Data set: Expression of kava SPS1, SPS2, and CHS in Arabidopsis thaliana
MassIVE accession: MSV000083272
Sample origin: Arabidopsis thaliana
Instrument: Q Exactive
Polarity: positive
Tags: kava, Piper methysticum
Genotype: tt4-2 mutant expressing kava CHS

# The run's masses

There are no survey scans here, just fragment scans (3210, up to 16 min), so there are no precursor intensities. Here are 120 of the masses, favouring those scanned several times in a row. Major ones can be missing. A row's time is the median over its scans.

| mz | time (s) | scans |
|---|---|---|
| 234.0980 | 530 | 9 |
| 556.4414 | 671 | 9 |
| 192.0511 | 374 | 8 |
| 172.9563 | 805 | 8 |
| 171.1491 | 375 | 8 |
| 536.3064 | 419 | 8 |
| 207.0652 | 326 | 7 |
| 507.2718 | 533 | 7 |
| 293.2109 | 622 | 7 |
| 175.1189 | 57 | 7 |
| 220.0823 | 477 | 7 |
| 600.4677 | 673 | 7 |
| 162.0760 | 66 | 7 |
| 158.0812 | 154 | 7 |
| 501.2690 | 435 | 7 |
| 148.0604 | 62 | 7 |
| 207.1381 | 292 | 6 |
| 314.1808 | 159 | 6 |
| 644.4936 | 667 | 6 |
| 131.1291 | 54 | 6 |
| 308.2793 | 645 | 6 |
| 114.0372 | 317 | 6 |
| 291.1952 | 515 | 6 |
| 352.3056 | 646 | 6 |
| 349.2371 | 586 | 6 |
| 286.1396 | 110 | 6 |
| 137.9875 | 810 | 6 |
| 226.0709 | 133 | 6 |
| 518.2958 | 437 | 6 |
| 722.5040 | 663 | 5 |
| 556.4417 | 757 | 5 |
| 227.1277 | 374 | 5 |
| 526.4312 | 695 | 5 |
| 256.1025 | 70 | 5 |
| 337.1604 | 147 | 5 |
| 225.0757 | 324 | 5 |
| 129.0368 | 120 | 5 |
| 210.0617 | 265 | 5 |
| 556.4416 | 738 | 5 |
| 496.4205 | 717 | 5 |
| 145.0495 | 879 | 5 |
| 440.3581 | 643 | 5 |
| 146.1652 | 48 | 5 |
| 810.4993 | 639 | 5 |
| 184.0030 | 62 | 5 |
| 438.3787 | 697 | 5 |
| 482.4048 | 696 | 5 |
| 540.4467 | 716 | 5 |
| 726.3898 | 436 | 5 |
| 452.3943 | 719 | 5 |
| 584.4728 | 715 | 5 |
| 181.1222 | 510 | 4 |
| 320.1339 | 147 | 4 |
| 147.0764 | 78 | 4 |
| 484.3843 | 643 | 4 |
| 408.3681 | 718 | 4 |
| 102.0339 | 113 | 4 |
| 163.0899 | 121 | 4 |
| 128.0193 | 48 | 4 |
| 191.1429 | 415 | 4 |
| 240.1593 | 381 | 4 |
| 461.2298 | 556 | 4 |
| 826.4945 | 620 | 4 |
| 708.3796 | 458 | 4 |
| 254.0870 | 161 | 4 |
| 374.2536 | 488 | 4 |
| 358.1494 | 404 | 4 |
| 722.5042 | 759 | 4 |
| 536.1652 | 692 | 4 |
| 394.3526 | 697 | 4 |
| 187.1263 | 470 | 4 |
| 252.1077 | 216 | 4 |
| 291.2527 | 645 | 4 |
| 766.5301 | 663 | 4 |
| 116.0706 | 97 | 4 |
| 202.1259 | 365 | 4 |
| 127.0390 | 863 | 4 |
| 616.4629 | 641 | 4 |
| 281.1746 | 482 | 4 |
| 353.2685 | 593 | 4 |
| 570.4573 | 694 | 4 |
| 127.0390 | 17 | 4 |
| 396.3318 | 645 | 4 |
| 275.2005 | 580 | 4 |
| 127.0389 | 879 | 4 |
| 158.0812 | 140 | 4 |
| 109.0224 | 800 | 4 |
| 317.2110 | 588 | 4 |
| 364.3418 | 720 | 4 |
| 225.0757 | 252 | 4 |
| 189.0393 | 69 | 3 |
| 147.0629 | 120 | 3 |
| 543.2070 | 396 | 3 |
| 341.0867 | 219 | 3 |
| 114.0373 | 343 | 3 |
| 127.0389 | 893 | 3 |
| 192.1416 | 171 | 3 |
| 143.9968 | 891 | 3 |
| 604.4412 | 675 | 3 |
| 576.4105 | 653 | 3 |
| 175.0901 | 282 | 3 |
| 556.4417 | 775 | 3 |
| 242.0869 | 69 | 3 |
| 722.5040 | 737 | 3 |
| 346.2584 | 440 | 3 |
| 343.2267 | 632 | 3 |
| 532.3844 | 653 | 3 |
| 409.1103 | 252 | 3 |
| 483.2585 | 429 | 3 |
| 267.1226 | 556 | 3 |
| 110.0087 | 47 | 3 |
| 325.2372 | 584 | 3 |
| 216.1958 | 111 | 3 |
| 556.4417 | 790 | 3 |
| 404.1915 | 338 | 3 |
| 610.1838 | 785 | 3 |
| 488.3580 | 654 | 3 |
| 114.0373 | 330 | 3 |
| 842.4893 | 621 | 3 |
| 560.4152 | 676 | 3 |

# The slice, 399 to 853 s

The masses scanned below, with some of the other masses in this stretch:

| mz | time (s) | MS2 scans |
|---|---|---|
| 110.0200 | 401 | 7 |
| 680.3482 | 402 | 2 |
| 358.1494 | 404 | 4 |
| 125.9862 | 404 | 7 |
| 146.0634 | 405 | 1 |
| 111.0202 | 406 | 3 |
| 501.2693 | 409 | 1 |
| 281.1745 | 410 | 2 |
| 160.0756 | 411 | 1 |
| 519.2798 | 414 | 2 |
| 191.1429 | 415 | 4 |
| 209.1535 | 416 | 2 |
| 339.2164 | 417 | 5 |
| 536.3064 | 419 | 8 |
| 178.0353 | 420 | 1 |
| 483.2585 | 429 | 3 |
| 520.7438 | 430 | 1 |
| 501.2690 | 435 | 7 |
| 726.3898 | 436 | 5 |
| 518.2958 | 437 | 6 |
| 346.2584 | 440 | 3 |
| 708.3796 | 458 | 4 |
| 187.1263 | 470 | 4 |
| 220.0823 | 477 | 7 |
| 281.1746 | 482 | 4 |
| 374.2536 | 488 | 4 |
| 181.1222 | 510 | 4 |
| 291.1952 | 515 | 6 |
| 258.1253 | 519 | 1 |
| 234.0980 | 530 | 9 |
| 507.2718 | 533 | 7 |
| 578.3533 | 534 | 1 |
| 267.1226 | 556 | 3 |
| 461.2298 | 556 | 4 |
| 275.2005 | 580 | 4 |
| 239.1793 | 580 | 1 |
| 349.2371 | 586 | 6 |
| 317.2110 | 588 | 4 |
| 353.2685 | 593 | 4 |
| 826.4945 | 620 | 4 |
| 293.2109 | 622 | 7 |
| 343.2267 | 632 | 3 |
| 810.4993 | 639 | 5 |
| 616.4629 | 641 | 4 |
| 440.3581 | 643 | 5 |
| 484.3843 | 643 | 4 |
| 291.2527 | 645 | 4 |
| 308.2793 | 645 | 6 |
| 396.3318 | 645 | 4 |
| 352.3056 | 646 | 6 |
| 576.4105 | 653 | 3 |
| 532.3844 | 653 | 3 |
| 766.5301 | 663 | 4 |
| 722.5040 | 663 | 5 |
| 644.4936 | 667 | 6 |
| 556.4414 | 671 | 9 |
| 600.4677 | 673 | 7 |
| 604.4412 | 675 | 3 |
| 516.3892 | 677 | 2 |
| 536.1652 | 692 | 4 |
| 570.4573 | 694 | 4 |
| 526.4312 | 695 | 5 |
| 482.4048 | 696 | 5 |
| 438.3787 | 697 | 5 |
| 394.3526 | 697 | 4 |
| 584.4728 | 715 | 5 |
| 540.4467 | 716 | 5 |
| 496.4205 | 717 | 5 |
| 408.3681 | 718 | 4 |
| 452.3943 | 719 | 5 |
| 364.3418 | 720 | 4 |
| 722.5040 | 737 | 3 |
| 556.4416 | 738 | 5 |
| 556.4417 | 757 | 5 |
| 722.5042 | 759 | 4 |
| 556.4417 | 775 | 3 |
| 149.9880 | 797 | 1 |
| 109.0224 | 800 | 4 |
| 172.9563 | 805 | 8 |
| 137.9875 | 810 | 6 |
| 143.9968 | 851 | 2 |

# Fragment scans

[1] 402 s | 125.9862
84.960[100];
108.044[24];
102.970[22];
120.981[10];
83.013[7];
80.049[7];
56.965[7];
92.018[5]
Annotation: Reads as calcium adduct ion (CaC3H4NO2+).

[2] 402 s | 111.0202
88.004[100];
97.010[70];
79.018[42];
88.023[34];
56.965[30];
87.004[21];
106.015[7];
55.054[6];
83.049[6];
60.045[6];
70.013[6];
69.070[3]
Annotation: Unknown.

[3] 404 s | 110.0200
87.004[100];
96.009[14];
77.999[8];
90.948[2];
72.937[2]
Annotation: Likely inorganic or metal-containing ion.

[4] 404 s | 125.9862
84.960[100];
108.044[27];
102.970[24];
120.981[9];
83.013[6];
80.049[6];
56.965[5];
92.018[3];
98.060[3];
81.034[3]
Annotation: Reads as calcium adduct ion (CaC3H4NO2+).

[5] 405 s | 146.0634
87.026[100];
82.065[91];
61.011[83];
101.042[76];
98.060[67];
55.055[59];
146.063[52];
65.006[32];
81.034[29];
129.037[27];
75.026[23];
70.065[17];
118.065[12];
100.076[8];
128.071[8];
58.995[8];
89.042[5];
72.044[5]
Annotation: The ion is C6H12NOS+. Class: Sulfoxides.
Peaks:
  m/z 55.055 C4H7+ (C2H5NOS lost)
  m/z 58.995 C2H3S+ (C4H9NO lost)
  m/z 61.011 C2H5S+ (C4H7NO lost)
  m/z 65.006 CH5OS+ (C5H7N lost)
  m/z 70.065 C4H8N+ (C2H4OS lost)
  m/z 72.044 C3H6NO+ (C3H6S lost)
  m/z 75.026 C3H7S+ (C3H5NO lost)
  m/z 81.034 C5H5O+
  m/z 82.065 C5H8N+ (CH4OS lost)
  m/z 87.026 C4H7S+ (C2H5NO lost)
  m/z 89.042 C4H9S+ (C2H3NO lost)
  m/z 98.060 C5H8NO+ (CH4S lost)
  m/z 100.076 C5H10NO+ (CH2S lost)
  m/z 101.042 C5H9S+ (CH3NO lost)
  m/z 129.037 C6H9OS+ (NH3 lost)
  m/z 146.063 C6H12NOS+ (precursor)

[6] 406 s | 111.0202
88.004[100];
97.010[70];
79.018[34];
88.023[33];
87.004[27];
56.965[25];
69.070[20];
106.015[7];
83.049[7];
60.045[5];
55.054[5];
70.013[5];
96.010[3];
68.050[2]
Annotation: Unassigned.

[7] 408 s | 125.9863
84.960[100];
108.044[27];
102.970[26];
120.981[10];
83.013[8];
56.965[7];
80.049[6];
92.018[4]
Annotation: Reads as calcium adduct ion (CaC3H4NO2+).

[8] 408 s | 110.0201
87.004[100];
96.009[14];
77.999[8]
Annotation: Likely inorganic or metal-containing ion.

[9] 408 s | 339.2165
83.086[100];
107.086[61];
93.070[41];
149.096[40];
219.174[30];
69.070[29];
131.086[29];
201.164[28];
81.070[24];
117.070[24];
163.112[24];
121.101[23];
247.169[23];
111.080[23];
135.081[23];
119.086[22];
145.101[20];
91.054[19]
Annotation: Level 3: related to the [M+H]+ ion of Sterebin A, CC(=O)C=CC1C(C)(O)C(O)C(O)C2C(C)(C)CCCC21C, with +CO (+27.9949 Da). Ion C19H31O5+, neutral C19H30O5. The link is tentative.
Peaks:
  m/z 69.070 C5H9+
  m/z 81.070 C6H9+
  m/z 83.086 C6H11+
  m/z 91.054 C7H7+
  m/z 93.070 C7H9+
  m/z 107.086 C8H11+
  m/z 111.080 C7H11O+
  m/z 117.070 C9H9+
  m/z 119.086 C9H11+
  m/z 121.101 C9H13+
  m/z 131.086 C10H11+
  m/z 135.081 C9H11O+
  m/z 145.101 C11H13+ (C8H18O5 lost)
  m/z 149.096 C10H13O+ (C9H18O4 lost)
  m/z 163.112 C11H15O+ (C8H16O4 lost)

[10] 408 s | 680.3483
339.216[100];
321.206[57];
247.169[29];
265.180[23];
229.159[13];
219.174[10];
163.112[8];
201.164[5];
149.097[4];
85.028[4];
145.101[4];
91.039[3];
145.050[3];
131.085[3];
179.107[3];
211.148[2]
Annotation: Tentatively CCC=CCC1C(=O)C=CC1CCCCCC(=O)OCC(O)COC1OC(COC2OC(CO)C(O)C(O)C2O)C(O)C(O)C1O or a related isomer (C31H50O15, [M+NH4]+).
Peaks:
  m/z 163.112 C11H15O+
  m/z 201.164 C15H21+
  m/z 219.174 C15H23O+
  m/z 229.159 C16H21O+
  m/z 247.169 C16H23O2+
  m/z 265.180 C16H25O3+
  m/z 321.206 C19H29O4+
  m/z 339.216 C19H31O5+
Ranked candidates for C31H50O15 [M+NH4]+:
  CCC=CCC1C(=O)C=CC1CCCCCC(=O)OCC(O)COC1OC(COC2OC(CO)C(O)C(O)C2O)C(O)C(O)C1O, p=0.38
  none of these, p=0.62

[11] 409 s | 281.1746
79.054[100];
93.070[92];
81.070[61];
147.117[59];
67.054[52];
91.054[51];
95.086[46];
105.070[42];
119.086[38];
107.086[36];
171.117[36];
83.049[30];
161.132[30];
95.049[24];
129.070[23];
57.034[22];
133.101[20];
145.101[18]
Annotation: The ion is C16H25O4+.
Peaks:
  m/z 57.034 C3H5O+
  m/z 67.054 C5H7+
  m/z 79.054 C6H7+
  m/z 81.070 C6H9+
  m/z 83.049 C5H7O+ (C11H18O3 lost)
  m/z 91.054 C7H7+ (C9H18O4 lost)
  m/z 93.070 C7H9+ (C9H16O4 lost)
  m/z 95.049 C6H7O+ (C10H18O3 lost)
  m/z 95.086 C7H11+ (C9H14O4 lost)
  m/z 105.070 C8H9+ (C8H16O4 lost)
  m/z 107.086 C8H11+ (C8H14O4 lost)
  m/z 119.086 C9H11+ (C7H14O4 lost)
  m/z 129.070 C10H9+
  m/z 133.101 C10H13+ (C6H12O4 lost)
  m/z 145.101 C11H13+ (C5H12O4 lost)
  m/z 147.117 C11H15+ (C5H10O4 lost)
  m/z 161.132 C12H17+ (C4H8O4 lost)
  m/z 171.117 C13H15+

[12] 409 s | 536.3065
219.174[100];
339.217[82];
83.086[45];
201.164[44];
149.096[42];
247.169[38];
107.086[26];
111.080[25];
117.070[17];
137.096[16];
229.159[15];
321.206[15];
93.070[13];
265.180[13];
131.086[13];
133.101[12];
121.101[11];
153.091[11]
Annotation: Ion C25H46NO11+, likely [M+NH4]+ of C25H42O11; structure open.
Peaks:
  m/z 83.086 C6H11+
  m/z 93.070 C7H9+
  m/z 107.086 C8H11+
  m/z 111.080 C7H11O+
  m/z 117.070 C9H9+
  m/z 121.101 C9H13+
  m/z 131.086 C10H11+
  m/z 133.101 C10H13+
  m/z 137.096 C9H13O+
  m/z 149.096 C10H13O+
  m/z 153.091 C9H13O2+
  m/z 201.164 C15H21+
  m/z 219.174 C15H23O+
  m/z 229.159 C16H21O+
  m/z 247.169 C16H23O2+
  m/z 265.180 C16H25O3+
  m/z 339.217 C19H31O5+ (C6H15NO6 lost)

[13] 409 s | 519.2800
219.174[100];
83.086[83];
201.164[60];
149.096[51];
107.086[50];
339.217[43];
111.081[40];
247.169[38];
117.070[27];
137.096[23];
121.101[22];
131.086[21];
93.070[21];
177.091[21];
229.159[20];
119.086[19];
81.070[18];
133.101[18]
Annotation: Tentative composition C25H43O11+.
Peaks:
  m/z 81.070 C6H9+
  m/z 83.086 C6H11+
  m/z 93.070 C7H9+
  m/z 107.086 C8H11+
  m/z 111.081 C7H11O+
  m/z 117.070 C9H9+
  m/z 119.086 C9H11+
  m/z 121.101 C9H13+
  m/z 131.086 C10H11+
  m/z 133.101 C10H13+
  m/z 137.096 C9H13O+
  m/z 149.096 C10H13O+
  m/z 177.091 C11H13O2+
  m/z 201.164 C15H21+
  m/z 219.174 C15H23O+
  m/z 229.159 C16H21O+
  m/z 247.169 C16H23O2+
  m/z 339.217 C19H31O5+ (C6H12O6 lost)

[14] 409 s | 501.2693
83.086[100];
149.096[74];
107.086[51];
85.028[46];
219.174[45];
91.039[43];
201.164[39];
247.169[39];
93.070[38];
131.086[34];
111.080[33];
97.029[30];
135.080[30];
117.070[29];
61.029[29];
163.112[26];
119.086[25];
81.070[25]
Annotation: Tentative composition C25H41O10+.
Peaks:
  m/z 61.029 C2H5O2+
  m/z 81.070 C6H9+
  m/z 83.086 C6H11+
  m/z 85.028 C4H5O2+
  m/z 91.039 C3H7O3+
  m/z 93.070 C7H9+
  m/z 97.029 C5H5O2+
  m/z 107.086 C8H11+
  m/z 111.080 C7H11O+
  m/z 117.070 C9H9+
  m/z 119.086 C9H11+
  m/z 131.086 C10H11+
  m/z 135.080 C9H11O+
  m/z 149.096 C10H13O+
  m/z 163.112 C11H15O+
  m/z 201.164 C15H21+
  m/z 219.174 C15H23O+
  m/z 247.169 C16H23O2+

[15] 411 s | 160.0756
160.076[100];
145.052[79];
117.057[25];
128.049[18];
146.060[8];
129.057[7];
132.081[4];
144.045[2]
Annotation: The ion is C10H10NO+.
Peaks:
  m/z 117.057 C8H7N+•
  m/z 128.049 C9H6N+ (CH4O lost)
  m/z 132.081 C9H10N+ (CO lost)
  m/z 145.052 C9H7NO+•
  m/z 146.060 C9H8NO+ (CH2 lost)
  m/z 160.076 C10H10NO+ (precursor)

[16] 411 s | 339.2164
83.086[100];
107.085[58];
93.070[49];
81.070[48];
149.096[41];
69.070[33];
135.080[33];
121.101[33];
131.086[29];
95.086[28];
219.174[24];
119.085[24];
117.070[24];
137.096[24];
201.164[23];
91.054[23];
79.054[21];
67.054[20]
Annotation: The ion is C19H31O5+.
Peaks:
  m/z 67.054 C5H7+
  m/z 69.070 C5H9+
  m/z 79.054 C6H7+
  m/z 81.070 C6H9+
  m/z 83.086 C6H11+
  m/z 91.054 C7H7+
  m/z 93.070 C7H9+
  m/z 95.086 C7H11+
  m/z 107.085 C8H11+
  m/z 117.070 C9H9+
  m/z 119.085 C9H11+
  m/z 121.101 C9H13+
  m/z 131.086 C10H11+
  m/z 135.080 C9H11O+
  m/z 137.096 C9H13O+
  m/z 149.096 C10H13O+ (C9H18O4 lost)
  m/z 201.164 C15H21+ (C4H10O5 lost)
  m/z 219.174 C15H23O+ (C4H8O4 lost)

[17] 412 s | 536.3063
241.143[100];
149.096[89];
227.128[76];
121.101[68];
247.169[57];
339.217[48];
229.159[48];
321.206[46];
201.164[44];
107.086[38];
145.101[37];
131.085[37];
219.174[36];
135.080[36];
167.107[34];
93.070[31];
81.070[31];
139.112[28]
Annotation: Ion C25H46NO11+, likely [M+NH4]+ of C25H42O11; structure open.
Peaks:
  m/z 81.070 C6H9+
  m/z 93.070 C7H9+
  m/z 107.086 C8H11+
  m/z 121.101 C9H13+
  m/z 131.085 C10H11+
  m/z 135.080 C9H11O+
  m/z 139.112 C9H15O+
  m/z 145.101 C11H13+
  m/z 149.096 C10H13O+
  m/z 167.107 C10H15O2+
  m/z 201.164 C15H21+
  m/z 219.174 C15H23O+
  m/z 227.128 C12H19O4+
  m/z 229.159 C16H21O+
  m/z 241.143 C13H21O4+
  m/z 247.169 C16H23O2+
  m/z 339.217 C19H31O5+ (C6H15NO6 lost)

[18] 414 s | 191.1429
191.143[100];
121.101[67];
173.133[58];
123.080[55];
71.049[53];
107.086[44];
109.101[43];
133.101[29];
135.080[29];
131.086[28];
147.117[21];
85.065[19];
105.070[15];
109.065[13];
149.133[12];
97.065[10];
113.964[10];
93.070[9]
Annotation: The ion is C13H19O+.
Peaks:
  m/z 71.049 C4H7O+ (C9H12 lost)
  m/z 85.065 C5H9O+ (C8H10 lost)
  m/z 93.070 C7H9+ (C6H10O lost)
  m/z 97.065 C6H9O+ (C7H10 lost)
  m/z 105.070 C8H9+ (C5H10O lost)
  m/z 107.086 C8H11+ (C5H8O lost)
  m/z 109.065 C7H9O+ (C6H10 lost)
  m/z 109.101 C8H13+ (C5H6O lost)
  m/z 121.101 C9H13+ (C4H6O lost)
  m/z 123.080 C8H11O+ (C5H8 lost)
  m/z 131.086 C10H11+ (C3H8O lost)
  m/z 133.101 C10H13+ (C3H6O lost)
  m/z 135.080 C9H11O+ (C4H8 lost)
  m/z 147.117 C11H15+ (C2H4O lost)
  m/z 149.133 C11H17+ (C2H2O lost)
  m/z 173.133 C13H17+ (H2O lost)
  m/z 191.143 C13H19O+ (precursor)

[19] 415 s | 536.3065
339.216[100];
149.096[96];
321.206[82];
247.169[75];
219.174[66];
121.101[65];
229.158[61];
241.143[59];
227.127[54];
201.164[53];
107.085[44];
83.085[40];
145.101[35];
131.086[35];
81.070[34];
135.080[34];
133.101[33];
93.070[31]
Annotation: Ion C25H46NO11+, likely [M+NH4]+ of C25H42O11; structure open.
Peaks:
  m/z 81.070 C6H9+
  m/z 83.085 C6H11+
  m/z 93.070 C7H9+
  m/z 107.085 C8H11+
  m/z 121.101 C9H13+
  m/z 131.086 C10H11+
  m/z 133.101 C10H13+
  m/z 135.080 C9H11O+
  m/z 145.101 C11H13+
  m/z 149.096 C10H13O+
  m/z 201.164 C15H21+
  m/z 219.174 C15H23O+
  m/z 227.127 C12H19O4+
  m/z 229.158 C16H21O+
  m/z 241.143 C13H21O4+
  m/z 247.169 C16H23O2+
  m/z 339.216 C19H31O5+ (C6H15NO6 lost)

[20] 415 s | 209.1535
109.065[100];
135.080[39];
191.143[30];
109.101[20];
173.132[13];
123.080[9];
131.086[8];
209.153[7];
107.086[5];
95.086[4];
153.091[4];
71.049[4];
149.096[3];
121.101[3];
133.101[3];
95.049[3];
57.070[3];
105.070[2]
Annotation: Ion C13H21O2+, likely [M+H]+ of C13H20O2; structure open.
Peaks:
  m/z 71.049 C4H7O+ (C9H14O lost)
  m/z 95.086 C7H11+ (C6H10O2 lost)
  m/z 107.086 C8H11+ (C5H10O2 lost)
  m/z 109.065 C7H9O+ (C6H12O lost)
  m/z 109.101 C8H13+ (C5H8O2 lost)
  m/z 123.080 C8H11O+ (C5H10O lost)
  m/z 131.086 C10H11+
  m/z 135.080 C9H11O+ (C4H10O lost)
  m/z 153.091 C9H13O2+ (C4H8 lost)
  m/z 173.132 C13H17+ (2 H2O lost)
  m/z 191.143 C13H19O+ (H2O lost)
  m/z 209.153 C13H21O2+ (precursor)

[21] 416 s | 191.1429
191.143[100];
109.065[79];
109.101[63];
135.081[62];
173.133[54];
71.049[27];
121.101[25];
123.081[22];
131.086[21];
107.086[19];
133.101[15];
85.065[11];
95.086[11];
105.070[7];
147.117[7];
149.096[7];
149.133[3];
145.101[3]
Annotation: Elutes with scan 20, and together they fit one molecule, C13H20O2, as [M+H]+ there and [M+H-H2O]+ here. So this ion is probably C13H19O+.
Peaks:
  m/z 71.049 C4H7O+ (C9H12 lost)
  m/z 85.065 C5H9O+ (C8H10 lost)
  m/z 95.086 C7H11+ (C6H8O lost)
  m/z 105.070 C8H9+ (C5H10O lost)
  m/z 107.086 C8H11+ (C5H8O lost)
  m/z 109.065 C7H9O+ (C6H10 lost)
  m/z 109.101 C8H13+ (C5H6O lost)
  m/z 121.101 C9H13+ (C4H6O lost)
  m/z 123.081 C8H11O+ (C5H8 lost)
  m/z 131.086 C10H11+ (C3H8O lost)
  m/z 133.101 C10H13+ (C3H6O lost)
  m/z 135.081 C9H11O+ (C4H8 lost)
  m/z 147.117 C11H15+ (C2H4O lost)
  m/z 149.096 C10H13O+ (C3H6 lost)
  m/z 149.133 C11H17+ (C2H2O lost)
  m/z 173.133 C13H17+ (H2O lost)
  m/z 191.143 C13H19O+ (precursor)

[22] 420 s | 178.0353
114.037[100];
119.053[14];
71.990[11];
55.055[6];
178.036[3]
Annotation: [M+H]+ of C6H11NOS2; best candidate, uncertain: sulforaphane, C[S+]([O-])CCCCN=C=S. Class: Sulfoxides.
Peaks:
  m/z 55.055 C4H7+ (C2H5NOS2 lost)
  m/z 71.990 C2H2NS+ (C4H10OS lost)
  m/z 114.037 C5H8NS+ (CH4OS lost)
  m/z 119.053 C5H11OS+ (CHNS lost)
  m/z 178.036 C6H12NOS2+ (precursor)
Ranked candidates for C6H11NOS2 [M+H]+:
  sulforaphane, C[S+]([O-])CCCCN=C=S, p=0.53
  none of these, p=0.47

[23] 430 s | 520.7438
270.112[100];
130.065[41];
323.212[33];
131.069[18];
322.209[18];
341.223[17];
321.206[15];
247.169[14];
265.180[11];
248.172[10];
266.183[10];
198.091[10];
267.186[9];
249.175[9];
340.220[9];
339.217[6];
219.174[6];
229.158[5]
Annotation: Low-mass fragments fit 130.065 C9H8N+. Often a marker: 130.065 (indole methylene); isomers are possible.

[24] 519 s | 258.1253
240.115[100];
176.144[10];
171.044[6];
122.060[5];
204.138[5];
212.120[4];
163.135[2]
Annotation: Ion C13H21ClNO2+, likely [M+H]+ of C13H20ClNO2; structure open.
Peaks:
  m/z 122.060 C7H8NO+ (C6H13ClO lost)
  m/z 176.144 C12H18N+ (CH3ClO2 lost)
  m/z 204.138 C13H18NO+
  m/z 212.120 C12H19ClN+ (CH2O2 lost)
  m/z 240.115 C13H19ClNO+ (H2O lost)

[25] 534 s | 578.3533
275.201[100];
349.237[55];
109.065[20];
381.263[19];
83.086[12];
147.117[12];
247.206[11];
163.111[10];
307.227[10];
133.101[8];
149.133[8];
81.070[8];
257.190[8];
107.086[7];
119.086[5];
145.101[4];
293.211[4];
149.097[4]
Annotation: Ion C28H52NO11+, likely [M+NH4]+ of C28H48O11; structure open.
Peaks:
  m/z 81.070 C6H9+
  m/z 83.086 C6H11+
  m/z 107.086 C8H11+
  m/z 109.065 C7H9O+
  m/z 119.086 C9H11+
  m/z 133.101 C10H13+
  m/z 145.101 C11H13+
  m/z 147.117 C11H15+
  m/z 149.097 C10H13O+
  m/z 149.133 C11H17+
  m/z 163.111 C11H15O+
  m/z 247.206 C17H27O+
  m/z 257.190 C18H25O+
  m/z 275.201 C18H27O2+
  m/z 293.211 C18H29O3+
  m/z 307.227 C19H31O3+
  m/z 381.263 C22H37O5+ (C6H15NO6 lost)

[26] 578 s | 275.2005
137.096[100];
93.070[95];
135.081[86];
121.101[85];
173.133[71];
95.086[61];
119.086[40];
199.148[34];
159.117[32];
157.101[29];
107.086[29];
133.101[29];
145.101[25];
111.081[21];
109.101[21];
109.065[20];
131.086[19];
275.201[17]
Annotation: The ion is C18H27O2+. A better scan would help confirm this.
Peaks:
  m/z 93.070 C7H9+ (C11H18O2 lost)
  m/z 95.086 C7H11+ (C11H16O2 lost)
  m/z 107.086 C8H11+ (C10H16O2 lost)
  m/z 109.065 C7H9O+ (C11H18O lost)
  m/z 109.101 C8H13+ (C10H14O2 lost)
  m/z 111.081 C7H11O+ (C11H16O lost)
  m/z 119.086 C9H11+ (C9H16O2 lost)
  m/z 121.101 C9H13+ (C9H14O2 lost)
  m/z 131.086 C10H11+ (C8H16O2 lost)
  m/z 133.101 C10H13+ (C8H14O2 lost)
  m/z 135.081 C9H11O+ (C9H16O lost)
  m/z 137.096 C9H13O+ (C9H14O lost)
  m/z 145.101 C11H13+ (C7H14O2 lost)
  m/z 157.101 C12H13+ (C6H14O2 lost)
  m/z 159.117 C12H15+ (C6H12O2 lost)
  m/z 173.133 C13H17+ (C5H10O2 lost)
  m/z 199.148 C15H19+ (C3H8O2 lost)
  m/z 275.201 C18H27O2+ (precursor)

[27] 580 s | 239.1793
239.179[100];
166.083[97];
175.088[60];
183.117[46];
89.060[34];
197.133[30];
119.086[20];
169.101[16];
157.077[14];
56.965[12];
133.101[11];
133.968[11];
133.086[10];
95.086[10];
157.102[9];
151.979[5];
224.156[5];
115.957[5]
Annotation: Reads as calcium adduct ion (CaC12H27N2+).

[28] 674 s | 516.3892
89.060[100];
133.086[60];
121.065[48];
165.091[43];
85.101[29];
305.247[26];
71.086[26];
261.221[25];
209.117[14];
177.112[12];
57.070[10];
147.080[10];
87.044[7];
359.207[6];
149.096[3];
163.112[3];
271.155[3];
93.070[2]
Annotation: Tentatively CCCCCCCCCCc1ccc(OCCOCCOCCOCCOCCOCCO)cc1 or a related isomer (C28H50O7, [M+NH4]+).
Peaks:
  m/z 57.070 C4H9+
  m/z 71.086 C5H11+
  m/z 85.101 C6H13+
  m/z 87.044 C4H7O2+
  m/z 121.065 C8H9O+
  m/z 147.080 C10H11O+
  m/z 165.091 C10H13O2+
  m/z 209.117 C12H17O3+
  m/z 261.221 C18H29O+
  m/z 359.207 C18H31O7+ (C10H23N lost)
Ranked candidates for C28H50O7 [M+NH4]+:
  CCCCCCCCCCc1ccc(OCCOCCOCCOCCOCCOCCO)cc1, p=0.30
  CCCCCCCC(C)(C)c1ccc(OCCOCCOCCOCCOCCOCCO)cc1 (in silico), p=0.03
  none of these, p=0.67

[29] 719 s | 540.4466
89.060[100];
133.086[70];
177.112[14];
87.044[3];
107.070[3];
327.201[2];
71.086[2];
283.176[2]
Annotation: Tentatively CCCCCCCCCCCCCCOCCOCCOCCOCCOCCOCCOCCO or a related isomer (C28H58O8, [M+NH4]+). Class: Organooxygen compounds.

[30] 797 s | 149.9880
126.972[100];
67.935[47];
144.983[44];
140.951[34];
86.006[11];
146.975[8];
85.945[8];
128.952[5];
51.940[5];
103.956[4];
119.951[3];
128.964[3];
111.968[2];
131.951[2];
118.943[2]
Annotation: Likely inorganic or metal-containing ion.

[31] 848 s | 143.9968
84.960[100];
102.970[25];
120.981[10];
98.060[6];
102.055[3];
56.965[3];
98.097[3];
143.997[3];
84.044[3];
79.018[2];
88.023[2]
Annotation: Reads as calcium adduct ion (CaC3H6NO3+).

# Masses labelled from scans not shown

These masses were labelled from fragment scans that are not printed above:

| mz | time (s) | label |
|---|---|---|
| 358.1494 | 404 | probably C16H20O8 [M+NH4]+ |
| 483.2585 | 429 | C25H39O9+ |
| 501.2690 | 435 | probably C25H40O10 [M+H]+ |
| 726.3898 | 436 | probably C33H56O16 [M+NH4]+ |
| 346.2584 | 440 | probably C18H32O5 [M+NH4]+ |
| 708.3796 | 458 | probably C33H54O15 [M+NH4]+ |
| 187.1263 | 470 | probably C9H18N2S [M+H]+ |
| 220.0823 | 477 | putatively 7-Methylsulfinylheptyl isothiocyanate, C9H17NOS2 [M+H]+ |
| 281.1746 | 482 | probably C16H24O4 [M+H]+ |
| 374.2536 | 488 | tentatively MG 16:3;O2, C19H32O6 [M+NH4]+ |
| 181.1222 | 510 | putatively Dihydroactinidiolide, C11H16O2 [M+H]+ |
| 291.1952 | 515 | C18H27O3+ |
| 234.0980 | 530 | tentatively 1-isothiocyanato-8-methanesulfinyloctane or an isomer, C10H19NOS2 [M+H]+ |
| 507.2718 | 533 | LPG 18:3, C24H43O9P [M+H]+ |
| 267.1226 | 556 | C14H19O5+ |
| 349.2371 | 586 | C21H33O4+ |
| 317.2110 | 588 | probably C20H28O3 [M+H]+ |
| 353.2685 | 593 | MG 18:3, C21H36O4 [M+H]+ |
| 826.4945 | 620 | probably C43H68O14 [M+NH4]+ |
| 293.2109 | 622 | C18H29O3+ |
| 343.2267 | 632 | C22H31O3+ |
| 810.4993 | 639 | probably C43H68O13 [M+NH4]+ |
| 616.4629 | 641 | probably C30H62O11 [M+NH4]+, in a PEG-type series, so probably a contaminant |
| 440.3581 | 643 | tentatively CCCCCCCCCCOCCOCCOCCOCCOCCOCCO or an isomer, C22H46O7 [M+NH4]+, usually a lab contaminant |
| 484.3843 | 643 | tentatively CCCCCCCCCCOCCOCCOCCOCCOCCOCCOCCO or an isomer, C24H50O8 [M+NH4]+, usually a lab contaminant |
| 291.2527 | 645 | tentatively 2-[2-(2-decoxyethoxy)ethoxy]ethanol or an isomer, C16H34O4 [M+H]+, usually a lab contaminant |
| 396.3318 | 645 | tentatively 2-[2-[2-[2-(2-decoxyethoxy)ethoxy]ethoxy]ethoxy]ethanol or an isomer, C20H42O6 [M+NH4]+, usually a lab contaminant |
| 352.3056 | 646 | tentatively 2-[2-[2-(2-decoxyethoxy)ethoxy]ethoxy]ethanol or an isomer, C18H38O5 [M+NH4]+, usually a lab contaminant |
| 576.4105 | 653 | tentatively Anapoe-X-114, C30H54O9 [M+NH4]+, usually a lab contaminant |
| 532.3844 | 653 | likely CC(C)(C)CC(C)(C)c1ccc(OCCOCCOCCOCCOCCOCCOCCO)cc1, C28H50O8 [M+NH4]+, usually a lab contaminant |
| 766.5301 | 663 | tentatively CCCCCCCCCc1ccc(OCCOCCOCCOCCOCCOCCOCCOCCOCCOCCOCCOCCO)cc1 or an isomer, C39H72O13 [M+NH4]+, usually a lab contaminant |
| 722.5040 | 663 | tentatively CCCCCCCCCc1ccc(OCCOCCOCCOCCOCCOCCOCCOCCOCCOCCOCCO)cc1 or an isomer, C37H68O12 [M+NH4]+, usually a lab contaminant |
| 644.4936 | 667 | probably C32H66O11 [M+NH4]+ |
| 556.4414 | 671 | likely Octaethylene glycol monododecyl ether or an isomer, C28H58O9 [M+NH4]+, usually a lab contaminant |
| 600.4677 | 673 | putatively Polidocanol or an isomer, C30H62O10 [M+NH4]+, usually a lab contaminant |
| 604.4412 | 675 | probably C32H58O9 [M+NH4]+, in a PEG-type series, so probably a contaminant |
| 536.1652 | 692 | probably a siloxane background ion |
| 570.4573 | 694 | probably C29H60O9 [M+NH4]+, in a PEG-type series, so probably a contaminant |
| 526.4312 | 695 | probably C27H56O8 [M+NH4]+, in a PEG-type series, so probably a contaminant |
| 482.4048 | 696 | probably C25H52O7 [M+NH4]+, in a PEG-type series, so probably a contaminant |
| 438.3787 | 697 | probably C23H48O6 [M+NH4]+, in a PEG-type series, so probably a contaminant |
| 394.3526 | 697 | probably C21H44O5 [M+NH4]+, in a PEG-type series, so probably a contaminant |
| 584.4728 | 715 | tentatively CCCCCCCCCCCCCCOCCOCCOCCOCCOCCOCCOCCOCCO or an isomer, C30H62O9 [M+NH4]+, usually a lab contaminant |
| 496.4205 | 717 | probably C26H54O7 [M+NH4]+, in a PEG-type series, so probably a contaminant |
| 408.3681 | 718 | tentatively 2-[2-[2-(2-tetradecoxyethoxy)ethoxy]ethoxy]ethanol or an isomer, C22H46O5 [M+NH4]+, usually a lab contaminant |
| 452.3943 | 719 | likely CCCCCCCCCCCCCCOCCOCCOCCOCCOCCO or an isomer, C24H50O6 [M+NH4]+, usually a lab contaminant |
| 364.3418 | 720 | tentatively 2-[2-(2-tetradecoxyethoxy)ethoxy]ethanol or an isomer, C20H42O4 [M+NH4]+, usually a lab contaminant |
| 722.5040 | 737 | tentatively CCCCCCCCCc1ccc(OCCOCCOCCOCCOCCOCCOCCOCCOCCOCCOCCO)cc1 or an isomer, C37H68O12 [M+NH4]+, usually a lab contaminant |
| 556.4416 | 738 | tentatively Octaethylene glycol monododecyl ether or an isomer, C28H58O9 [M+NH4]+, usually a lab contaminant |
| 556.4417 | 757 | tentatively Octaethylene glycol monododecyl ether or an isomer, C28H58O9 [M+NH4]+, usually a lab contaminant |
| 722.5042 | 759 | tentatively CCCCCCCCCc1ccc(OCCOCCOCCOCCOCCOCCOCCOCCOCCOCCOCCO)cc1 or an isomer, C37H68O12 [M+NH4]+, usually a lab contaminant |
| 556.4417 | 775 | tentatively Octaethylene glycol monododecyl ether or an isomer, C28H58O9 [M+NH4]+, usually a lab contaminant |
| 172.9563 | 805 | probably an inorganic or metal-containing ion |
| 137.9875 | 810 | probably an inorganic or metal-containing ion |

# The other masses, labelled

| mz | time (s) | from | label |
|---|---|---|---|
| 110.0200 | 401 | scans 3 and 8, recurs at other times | probably an inorganic or metal-containing ion (perhaps background, or a peak's tail) |
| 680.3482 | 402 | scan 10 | tentatively CCC=CCC1C(=O)C=CC1CCCCCC(=O)OCC(O)COC1OC(COC2OC(CO)C(O)C(O)C2O)C(O)C(O)C1O or an isomer, C31H50O15 [M+NH4]+ |
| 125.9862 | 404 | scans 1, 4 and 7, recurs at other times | probably a calcium adduct ion (perhaps background, or a peak's tail) |
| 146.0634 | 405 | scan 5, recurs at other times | C6H12NOS+ (perhaps background, or a peak's tail) |
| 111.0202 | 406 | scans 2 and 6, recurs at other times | unknown (perhaps background, or a peak's tail) |
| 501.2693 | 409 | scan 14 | tentatively C25H41O10+ |
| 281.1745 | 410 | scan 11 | C16H25O4+ |
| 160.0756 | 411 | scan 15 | C10H10NO+ |
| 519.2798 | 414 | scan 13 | tentatively C25H43O11+ |
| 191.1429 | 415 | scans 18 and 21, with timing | probably [M+H-H2O]+ of the molecule that gives 209.1535 (C13H20O2) |
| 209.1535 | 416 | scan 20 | probably C13H20O2 [M+H]+ |
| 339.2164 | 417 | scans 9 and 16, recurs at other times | probably C19H30O5 [M+H]+ (perhaps background, or a peak's tail) |
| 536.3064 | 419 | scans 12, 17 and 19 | probably C25H42O11 [M+NH4]+ |
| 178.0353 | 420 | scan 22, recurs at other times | tentatively sulforaphane, C6H11NOS2 [M+H]+ (perhaps background, or a peak's tail) |
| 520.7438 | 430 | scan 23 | unknown |
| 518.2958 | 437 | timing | probably [M+NH4]+ of the molecule that gives 501.2690 (C25H40O10) |
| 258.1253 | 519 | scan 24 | probably C13H20ClNO2 [M+H]+ |
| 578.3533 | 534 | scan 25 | probably C28H48O11 [M+NH4]+ |
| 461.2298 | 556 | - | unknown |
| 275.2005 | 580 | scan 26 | probably C18H27O2+ |
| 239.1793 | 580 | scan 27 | probably a calcium adduct ion |
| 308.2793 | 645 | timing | probably [M+NH4]+ of the molecule that gives 291.2527 (tentatively 2-[2-(2-decoxyethoxy)ethoxy]ethanol or an isomer), usually a lab contaminant |
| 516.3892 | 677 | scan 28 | tentatively CCCCCCCCCCc1ccc(OCCOCCOCCOCCOCCOCCO)cc1 or an isomer, C28H50O7 [M+NH4]+, usually a lab contaminant |
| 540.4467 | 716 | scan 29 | tentatively CCCCCCCCCCCCCCOCCOCCOCCOCCOCCOCCOCCO or an isomer, C28H58O8 [M+NH4]+, usually a lab contaminant |
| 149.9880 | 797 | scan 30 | probably an inorganic or metal-containing ion |
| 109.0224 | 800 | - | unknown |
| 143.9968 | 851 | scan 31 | probably a calcium adduct ion |

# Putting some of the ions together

- At 416 s, 2 masses probably come from one molecule, C13H20O2: 209.1535 [M+H]+ and 191.1429 [M+H-H2O]+.
- At 435 s, 2 masses probably come from one molecule, C25H40O10: 501.2690 [M+H]+ and 518.2958 [M+NH4]+.
- At 645 s, 2 masses probably come from one molecule, tentatively 2-[2-(2-decoxyethoxy)ethoxy]ethanol or an isomer (C16H34O4), usually a lab contaminant: 291.2527 [M+H]+ and 308.2793 [M+NH4]+.